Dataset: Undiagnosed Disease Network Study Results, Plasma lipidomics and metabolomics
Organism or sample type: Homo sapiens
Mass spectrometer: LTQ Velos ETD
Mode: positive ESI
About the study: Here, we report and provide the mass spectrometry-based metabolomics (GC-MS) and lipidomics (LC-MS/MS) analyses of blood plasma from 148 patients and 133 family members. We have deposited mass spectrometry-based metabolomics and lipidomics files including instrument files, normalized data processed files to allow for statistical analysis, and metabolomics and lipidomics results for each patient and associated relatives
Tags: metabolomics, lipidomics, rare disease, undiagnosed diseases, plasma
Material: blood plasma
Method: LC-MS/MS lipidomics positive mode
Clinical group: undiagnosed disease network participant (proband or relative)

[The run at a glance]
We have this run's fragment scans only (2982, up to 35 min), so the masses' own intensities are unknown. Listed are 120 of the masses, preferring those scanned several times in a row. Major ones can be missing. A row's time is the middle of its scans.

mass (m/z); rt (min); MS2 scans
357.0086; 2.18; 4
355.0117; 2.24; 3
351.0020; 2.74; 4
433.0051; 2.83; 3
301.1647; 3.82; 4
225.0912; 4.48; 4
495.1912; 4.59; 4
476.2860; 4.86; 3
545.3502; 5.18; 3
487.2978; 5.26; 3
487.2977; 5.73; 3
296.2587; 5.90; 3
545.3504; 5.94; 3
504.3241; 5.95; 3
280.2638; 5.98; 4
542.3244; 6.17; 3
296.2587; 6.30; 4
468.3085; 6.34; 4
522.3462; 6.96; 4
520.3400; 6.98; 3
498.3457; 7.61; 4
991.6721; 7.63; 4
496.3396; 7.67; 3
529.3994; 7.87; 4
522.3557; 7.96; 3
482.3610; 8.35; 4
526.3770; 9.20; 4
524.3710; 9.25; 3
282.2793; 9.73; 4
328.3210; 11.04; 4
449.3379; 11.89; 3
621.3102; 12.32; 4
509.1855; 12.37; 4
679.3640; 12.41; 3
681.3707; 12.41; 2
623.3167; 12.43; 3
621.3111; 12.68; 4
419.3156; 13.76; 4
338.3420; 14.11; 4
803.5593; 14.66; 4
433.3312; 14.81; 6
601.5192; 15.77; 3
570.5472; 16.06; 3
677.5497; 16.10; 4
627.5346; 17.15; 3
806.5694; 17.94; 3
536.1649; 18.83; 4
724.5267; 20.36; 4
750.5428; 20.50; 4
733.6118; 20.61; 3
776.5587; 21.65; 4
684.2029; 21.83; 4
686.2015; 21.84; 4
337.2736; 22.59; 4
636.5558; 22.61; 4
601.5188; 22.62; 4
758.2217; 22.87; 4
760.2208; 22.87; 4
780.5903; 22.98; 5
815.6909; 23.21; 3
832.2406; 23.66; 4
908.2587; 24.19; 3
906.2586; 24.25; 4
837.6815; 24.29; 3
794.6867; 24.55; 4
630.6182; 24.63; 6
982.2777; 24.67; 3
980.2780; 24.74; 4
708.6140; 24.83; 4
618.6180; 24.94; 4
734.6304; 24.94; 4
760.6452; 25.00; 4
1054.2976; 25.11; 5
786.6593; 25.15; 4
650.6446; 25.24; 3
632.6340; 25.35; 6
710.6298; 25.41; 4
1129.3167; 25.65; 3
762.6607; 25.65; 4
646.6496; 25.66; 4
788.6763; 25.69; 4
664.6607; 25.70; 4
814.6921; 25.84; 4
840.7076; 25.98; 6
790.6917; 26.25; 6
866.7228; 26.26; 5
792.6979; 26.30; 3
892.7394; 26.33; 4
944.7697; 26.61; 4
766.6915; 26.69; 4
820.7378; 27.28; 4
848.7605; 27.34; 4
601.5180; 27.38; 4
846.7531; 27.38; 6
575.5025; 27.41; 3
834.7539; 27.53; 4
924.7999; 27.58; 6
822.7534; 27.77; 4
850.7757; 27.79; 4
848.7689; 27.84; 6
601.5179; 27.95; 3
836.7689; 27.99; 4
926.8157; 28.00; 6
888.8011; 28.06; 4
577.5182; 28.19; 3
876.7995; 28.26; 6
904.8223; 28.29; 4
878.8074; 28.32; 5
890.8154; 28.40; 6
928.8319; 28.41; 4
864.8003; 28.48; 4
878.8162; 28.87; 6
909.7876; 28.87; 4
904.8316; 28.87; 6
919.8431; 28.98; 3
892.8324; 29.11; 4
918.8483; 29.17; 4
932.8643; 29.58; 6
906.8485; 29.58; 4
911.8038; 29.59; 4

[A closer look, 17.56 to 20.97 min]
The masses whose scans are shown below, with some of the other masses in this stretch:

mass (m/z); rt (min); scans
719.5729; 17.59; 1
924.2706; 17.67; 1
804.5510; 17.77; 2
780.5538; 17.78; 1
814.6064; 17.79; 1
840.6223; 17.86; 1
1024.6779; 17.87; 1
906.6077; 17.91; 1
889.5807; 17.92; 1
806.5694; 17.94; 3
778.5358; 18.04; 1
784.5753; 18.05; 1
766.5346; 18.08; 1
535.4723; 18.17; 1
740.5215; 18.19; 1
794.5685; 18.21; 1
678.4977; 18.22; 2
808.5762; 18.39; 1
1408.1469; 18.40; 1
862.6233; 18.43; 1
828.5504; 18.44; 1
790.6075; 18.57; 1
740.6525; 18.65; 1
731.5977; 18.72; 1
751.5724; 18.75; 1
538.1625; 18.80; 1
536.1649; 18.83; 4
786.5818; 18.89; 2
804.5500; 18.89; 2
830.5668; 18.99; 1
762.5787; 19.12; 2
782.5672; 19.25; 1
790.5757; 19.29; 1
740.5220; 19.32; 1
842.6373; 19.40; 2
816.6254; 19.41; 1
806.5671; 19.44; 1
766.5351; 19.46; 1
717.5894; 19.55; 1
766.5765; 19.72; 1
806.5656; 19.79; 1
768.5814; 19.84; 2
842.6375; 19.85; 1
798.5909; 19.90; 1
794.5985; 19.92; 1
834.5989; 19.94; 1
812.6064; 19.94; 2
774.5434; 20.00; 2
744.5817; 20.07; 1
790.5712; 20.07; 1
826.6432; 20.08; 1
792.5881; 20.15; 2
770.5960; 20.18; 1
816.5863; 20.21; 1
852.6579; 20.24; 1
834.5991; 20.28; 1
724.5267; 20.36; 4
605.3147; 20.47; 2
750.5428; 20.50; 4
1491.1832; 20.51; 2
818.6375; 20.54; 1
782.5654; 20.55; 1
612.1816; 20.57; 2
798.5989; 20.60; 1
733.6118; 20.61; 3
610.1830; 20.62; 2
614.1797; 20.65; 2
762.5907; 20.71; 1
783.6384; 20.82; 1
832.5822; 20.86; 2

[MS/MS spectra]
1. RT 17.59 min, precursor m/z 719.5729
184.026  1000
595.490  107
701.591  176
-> Ion formula probably C39H80N2O7P+. A better scan would help confirm this.

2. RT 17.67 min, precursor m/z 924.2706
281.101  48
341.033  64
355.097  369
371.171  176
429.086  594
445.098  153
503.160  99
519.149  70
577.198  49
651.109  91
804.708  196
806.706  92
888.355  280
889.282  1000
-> Reads as siloxane background ion. A better scan would help confirm this.

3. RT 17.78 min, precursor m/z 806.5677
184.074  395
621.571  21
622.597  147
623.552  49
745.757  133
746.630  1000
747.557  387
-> Ion formula probably C46H81NO8P+. A better scan would help confirm this. Some main peaks are unassigned, so the spectrum may be mixed.

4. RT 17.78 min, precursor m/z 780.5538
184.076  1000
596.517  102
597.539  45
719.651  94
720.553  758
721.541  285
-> Ion C44H79NO8P+, likely [M+H]+ of C44H78NO8P; structure open.
Annotated peaks: 184.076: C12H10NO+ | 597.539: C37H74O3P+ | 721.541: C42H76NO6P+•

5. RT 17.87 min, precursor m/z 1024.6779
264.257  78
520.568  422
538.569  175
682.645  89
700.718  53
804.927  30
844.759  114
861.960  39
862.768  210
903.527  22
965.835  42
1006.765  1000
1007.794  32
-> Ion formula probably C52H98NO18+. A better scan would help confirm this. Some main peaks are unassigned, so the spectrum may be mixed.

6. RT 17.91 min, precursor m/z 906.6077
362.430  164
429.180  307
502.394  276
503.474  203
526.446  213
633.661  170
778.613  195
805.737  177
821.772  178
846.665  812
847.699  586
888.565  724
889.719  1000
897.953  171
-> Ion formula probably C47H89NO13P+. Another ion of the same compound would help confirm this.

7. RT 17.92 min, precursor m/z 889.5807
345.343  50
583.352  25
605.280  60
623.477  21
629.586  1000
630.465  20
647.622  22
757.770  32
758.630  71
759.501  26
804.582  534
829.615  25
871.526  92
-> Likely the lipid PI 38:3 (C47H85O13P, [M+H]+). A better scan would help confirm this.
Annotated peaks: 629.586: C42H77O3+

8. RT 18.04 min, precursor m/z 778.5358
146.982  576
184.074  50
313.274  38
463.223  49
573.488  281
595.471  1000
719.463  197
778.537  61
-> Ion formula probably C42H78NNaO8P+.
Annotated peaks: 146.982: C2H5NaO4P+ | 463.223: C23H37NaO6P+ | 719.463: C39H69NaO8P+ | 778.537: C42H78NNaO8P+ (precursor)

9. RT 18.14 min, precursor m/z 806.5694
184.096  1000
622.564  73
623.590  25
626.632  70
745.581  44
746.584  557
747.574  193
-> Ion C46H81NO8P+, likely [M+H]+ of C46H80NO8P; structure open. Class: Glycerophospholipids.
Annotated peaks: 184.096: C9H14NO3+

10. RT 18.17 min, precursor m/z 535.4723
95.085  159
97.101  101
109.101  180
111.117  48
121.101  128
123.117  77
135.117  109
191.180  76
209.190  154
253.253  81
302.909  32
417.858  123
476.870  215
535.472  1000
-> Ion formula probably C34H63O4+. A better scan would help confirm this.
Annotated peaks: 95.085: C7H11+ | 97.101: C7H13+ | 109.101: C8H13+ | 111.117: C8H15+ | 121.101: C9H13+ | 123.117: C9H15+ | 135.117: C10H15+ | 191.180: C14H23+ | 209.190: C14H25O+ | 253.253: C17H33O+ | 535.472: C34H63O4+ (precursor)

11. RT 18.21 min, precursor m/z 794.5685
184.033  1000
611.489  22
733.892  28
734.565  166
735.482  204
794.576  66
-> Ion formula probably C45H81NO8P+.

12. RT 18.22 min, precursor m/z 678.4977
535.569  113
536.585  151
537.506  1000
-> Reads as inorganic or metal-containing ion. A better scan would help confirm this.

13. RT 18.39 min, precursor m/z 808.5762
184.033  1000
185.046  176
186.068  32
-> Ion formula probably C46H81NO8P+. What was isolated is the M+2 isotope of that ion.

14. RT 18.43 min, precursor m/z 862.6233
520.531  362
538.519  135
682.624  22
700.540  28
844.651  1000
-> Composition C46H88NO13+; not identified further. A better scan would help confirm this. Some main peaks are unassigned, so the spectrum may be mixed.

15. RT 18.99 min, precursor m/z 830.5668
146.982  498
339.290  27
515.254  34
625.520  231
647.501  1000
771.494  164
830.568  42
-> Ion C46H82NNaO8P+, likely [M+Na]+ of C46H82NO8P; structure open. Class: Glycerophospholipids.
Annotated peaks: 146.982: C2H5NaO4P+ | 771.494: C43H73NaO8P+ | 830.568: C46H82NNaO8P+ (precursor)

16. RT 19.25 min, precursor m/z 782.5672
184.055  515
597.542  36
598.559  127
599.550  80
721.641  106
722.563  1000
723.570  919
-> Ion formula probably C44H81NO8P+. A better scan would help confirm this.
Annotated peaks: 599.550: C37H76O3P+ | 722.563: C43H79O6P+• | 723.570: C43H80O6P+

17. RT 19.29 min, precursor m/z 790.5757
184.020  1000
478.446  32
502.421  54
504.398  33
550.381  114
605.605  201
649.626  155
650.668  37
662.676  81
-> Ion formula probably C46H81NO7P+. Some main peaks are unassigned, so the spectrum may be mixed.

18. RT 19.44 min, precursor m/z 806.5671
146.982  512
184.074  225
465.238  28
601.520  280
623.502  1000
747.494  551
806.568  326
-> Likely the lipid PC 36:3 (C44H82NO8P, [M+Na]+).
Annotated peaks: 146.982: C2H5NaO4P+ | 747.494: C41H73NaO8P+ | 806.568: C44H82NNaO8P+ (precursor)

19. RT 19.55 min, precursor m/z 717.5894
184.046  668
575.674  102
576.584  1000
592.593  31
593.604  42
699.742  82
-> Likely the lipid SM 35:1;O2 (C40H81N2O6P, [M+H]+). A better scan would help confirm this.

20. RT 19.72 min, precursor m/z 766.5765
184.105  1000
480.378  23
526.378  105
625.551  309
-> Ion formula probably C44H81NO7P+. A better scan would help confirm this. Some main peaks are unassigned, so the spectrum may be mixed.

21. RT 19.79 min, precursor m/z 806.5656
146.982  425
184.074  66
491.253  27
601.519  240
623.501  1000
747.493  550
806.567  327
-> Likely the lipid PC 36:3 (C44H82NO8P, [M+Na]+).
Annotated peaks: 146.982: C2H5NaO4P+ | 747.493: C41H73NaO8P+ | 806.567: C44H82NNaO8P+ (precursor)

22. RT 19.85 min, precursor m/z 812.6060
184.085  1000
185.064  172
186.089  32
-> Ion formula probably C46H85NO8P+. What was isolated is the M+2 isotope of that ion.

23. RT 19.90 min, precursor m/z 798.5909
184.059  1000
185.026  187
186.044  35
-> Ion formula probably C45H83NO8P+. What was isolated is the M+2 isotope of that ion.

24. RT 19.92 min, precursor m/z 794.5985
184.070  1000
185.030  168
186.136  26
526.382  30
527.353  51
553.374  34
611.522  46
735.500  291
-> Ion formula probably C46H83NO7P+. What was isolated is the M+2 isotope of that ion.

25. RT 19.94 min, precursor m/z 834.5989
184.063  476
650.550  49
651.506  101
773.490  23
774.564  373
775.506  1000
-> Ion formula probably C48H85NO8P+. A better scan would help confirm this. Some main peaks are unassigned, so the spectrum may be mixed.

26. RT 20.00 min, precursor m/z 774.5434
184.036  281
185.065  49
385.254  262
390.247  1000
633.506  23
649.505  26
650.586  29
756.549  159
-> Composition C45H77NO7P+; not identified further. Class: Glycerophospholipids. A better scan would help confirm this.
Annotated peaks: 385.254: C28H33O+

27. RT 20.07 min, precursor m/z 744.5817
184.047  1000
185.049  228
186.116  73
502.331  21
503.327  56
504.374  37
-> Ion formula probably C42H81NO7P+. What was isolated is the M+2 isotope of that ion.

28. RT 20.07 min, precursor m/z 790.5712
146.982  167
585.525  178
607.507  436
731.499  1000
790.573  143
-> Ion C44H82NNaO7P+, likely [M+Na]+ of C44H82NO7P; structure open. Class: Glycerophospholipids.
Annotated peaks: 146.982: C2H5NaO4P+ | 731.499: C41H73NaO7P+ | 790.573: C44H82NNaO7P+ (precursor)

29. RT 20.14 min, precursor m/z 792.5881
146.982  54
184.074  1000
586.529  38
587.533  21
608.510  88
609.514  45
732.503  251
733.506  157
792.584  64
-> Likely the lipid PC O-38:6 (C46H82NO7P, [M+H]+).
Annotated peaks: 184.074: C5H15NO4P+ | 792.584: C46H83NO7P+ (precursor)

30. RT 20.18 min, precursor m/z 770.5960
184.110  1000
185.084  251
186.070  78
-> A weak lead: PC O-36:4, C44H82NO7P, [M+H]+. What was isolated is the M+2 isotope of that ion.

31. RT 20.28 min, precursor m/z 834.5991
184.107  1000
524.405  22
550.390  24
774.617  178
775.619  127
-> Ion formula probably C48H85NO8P+. A better scan would help confirm this. Some main peaks are unassigned, so the spectrum may be mixed.

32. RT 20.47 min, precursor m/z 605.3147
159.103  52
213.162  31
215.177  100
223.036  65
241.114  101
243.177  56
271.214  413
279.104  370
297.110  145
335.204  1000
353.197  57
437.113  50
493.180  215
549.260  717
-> Composition C33H51O6P2+; not identified further. A better scan would help confirm this.

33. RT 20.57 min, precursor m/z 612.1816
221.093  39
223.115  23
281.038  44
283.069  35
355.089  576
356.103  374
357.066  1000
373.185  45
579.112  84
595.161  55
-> Reads as siloxane background ion. A better scan would help confirm this.

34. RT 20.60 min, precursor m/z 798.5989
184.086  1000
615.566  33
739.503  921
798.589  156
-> Ion formula probably C45H85NO8P+. Class: Glycerophospholipids. A better scan would help confirm this.

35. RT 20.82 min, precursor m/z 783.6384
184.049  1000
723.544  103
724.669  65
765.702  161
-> Likely the lipid SM 40:3;O2 (C45H87N2O6P, [M+H]+). A better scan would help confirm this.

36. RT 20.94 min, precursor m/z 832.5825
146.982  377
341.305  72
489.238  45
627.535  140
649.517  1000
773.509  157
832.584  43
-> A weak lead: PC 38:4, C46H84NO8P, [M+Na]+.
Annotated peaks: 146.982: C2H5NaO4P+ | 341.305: C21H41O3+ | 489.238: C25H39NaO6P+ | 773.509: C43H75NaO8P+ | 832.584: C46H84NNaO8P+ (precursor)

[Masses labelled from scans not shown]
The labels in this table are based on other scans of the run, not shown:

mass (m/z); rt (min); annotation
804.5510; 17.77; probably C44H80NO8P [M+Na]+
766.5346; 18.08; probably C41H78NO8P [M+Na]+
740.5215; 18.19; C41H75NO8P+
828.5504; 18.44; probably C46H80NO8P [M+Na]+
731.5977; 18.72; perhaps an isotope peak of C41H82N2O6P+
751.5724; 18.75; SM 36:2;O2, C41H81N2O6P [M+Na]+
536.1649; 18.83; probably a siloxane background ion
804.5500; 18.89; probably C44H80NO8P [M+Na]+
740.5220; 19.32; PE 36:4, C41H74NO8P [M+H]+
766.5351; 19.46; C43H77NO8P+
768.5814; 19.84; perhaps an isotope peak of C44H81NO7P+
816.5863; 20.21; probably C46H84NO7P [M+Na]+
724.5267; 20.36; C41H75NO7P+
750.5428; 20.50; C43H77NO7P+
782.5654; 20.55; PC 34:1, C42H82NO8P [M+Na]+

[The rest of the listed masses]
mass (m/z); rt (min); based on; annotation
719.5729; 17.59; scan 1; tentatively C39H80N2O7P+
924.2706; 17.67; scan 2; probably a siloxane background ion
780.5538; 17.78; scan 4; probably C44H78NO8P [M+H]+
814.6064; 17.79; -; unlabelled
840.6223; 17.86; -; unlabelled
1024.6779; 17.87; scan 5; tentatively C52H98NO18+ (the spectrum may be mixed)
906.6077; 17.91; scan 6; tentatively C47H89NO13P+
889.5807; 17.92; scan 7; likely PI 38:3, C47H85O13P [M+H]+
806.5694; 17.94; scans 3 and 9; probably C46H80NO8P [M+H]+
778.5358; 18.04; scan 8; tentatively C42H78NNaO8P+
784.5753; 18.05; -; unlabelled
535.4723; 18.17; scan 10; tentatively C34H63O4+
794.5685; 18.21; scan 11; tentatively C45H81NO8P+
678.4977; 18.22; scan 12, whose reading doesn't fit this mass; unlabelled
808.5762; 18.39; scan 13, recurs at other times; perhaps an isotope peak of C46H81NO8P+ (perhaps background, or a peak's tail)
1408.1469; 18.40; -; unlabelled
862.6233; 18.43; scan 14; probably C46H88NO13+ (the spectrum may be mixed)
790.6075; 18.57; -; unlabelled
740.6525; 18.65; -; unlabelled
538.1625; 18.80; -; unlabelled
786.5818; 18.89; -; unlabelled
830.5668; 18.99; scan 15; probably C46H82NO8P [M+Na]+
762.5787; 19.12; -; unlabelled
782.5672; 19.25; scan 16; tentatively C44H81NO8P+
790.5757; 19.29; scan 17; tentatively C46H81NO7P+ (the spectrum may be mixed)
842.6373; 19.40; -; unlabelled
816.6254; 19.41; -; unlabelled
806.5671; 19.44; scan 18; likely PC 36:3, C44H82NO8P [M+Na]+
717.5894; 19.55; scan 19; likely SM 35:1;O2, C40H81N2O6P [M+H]+
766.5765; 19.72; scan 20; tentatively C44H81NO7P+ (the spectrum may be mixed)
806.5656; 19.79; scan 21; likely PC 36:3, C44H82NO8P [M+Na]+
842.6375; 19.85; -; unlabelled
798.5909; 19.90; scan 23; perhaps an isotope peak of C45H83NO8P+
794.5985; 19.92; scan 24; perhaps an isotope peak of C46H83NO7P+
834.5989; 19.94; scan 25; tentatively C48H85NO8P+ (the spectrum may be mixed)
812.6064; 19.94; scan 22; perhaps an isotope peak of C46H85NO8P+
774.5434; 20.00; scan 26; probably C45H77NO7P+
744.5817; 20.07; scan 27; perhaps an isotope peak of C42H81NO7P+
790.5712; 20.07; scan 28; probably C44H82NO7P [M+Na]+
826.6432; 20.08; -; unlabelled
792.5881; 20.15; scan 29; likely PC O-38:6, C46H82NO7P [M+H]+
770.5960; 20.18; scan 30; perhaps an isotope peak of C44H83NO7P+
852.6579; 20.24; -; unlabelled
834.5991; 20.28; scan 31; tentatively C48H85NO8P+ (the spectrum may be mixed)
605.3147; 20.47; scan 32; probably C33H51O6P2+
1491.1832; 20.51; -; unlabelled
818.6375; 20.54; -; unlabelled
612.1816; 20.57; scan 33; probably a siloxane background ion
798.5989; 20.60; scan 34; tentatively C45H85NO8P+
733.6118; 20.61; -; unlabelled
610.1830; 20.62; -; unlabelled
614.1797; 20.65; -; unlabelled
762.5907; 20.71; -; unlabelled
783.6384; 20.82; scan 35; likely SM 40:3;O2, C45H87N2O6P [M+H]+
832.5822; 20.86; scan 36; tentatively PC 38:4, C46H84NO8P [M+Na]+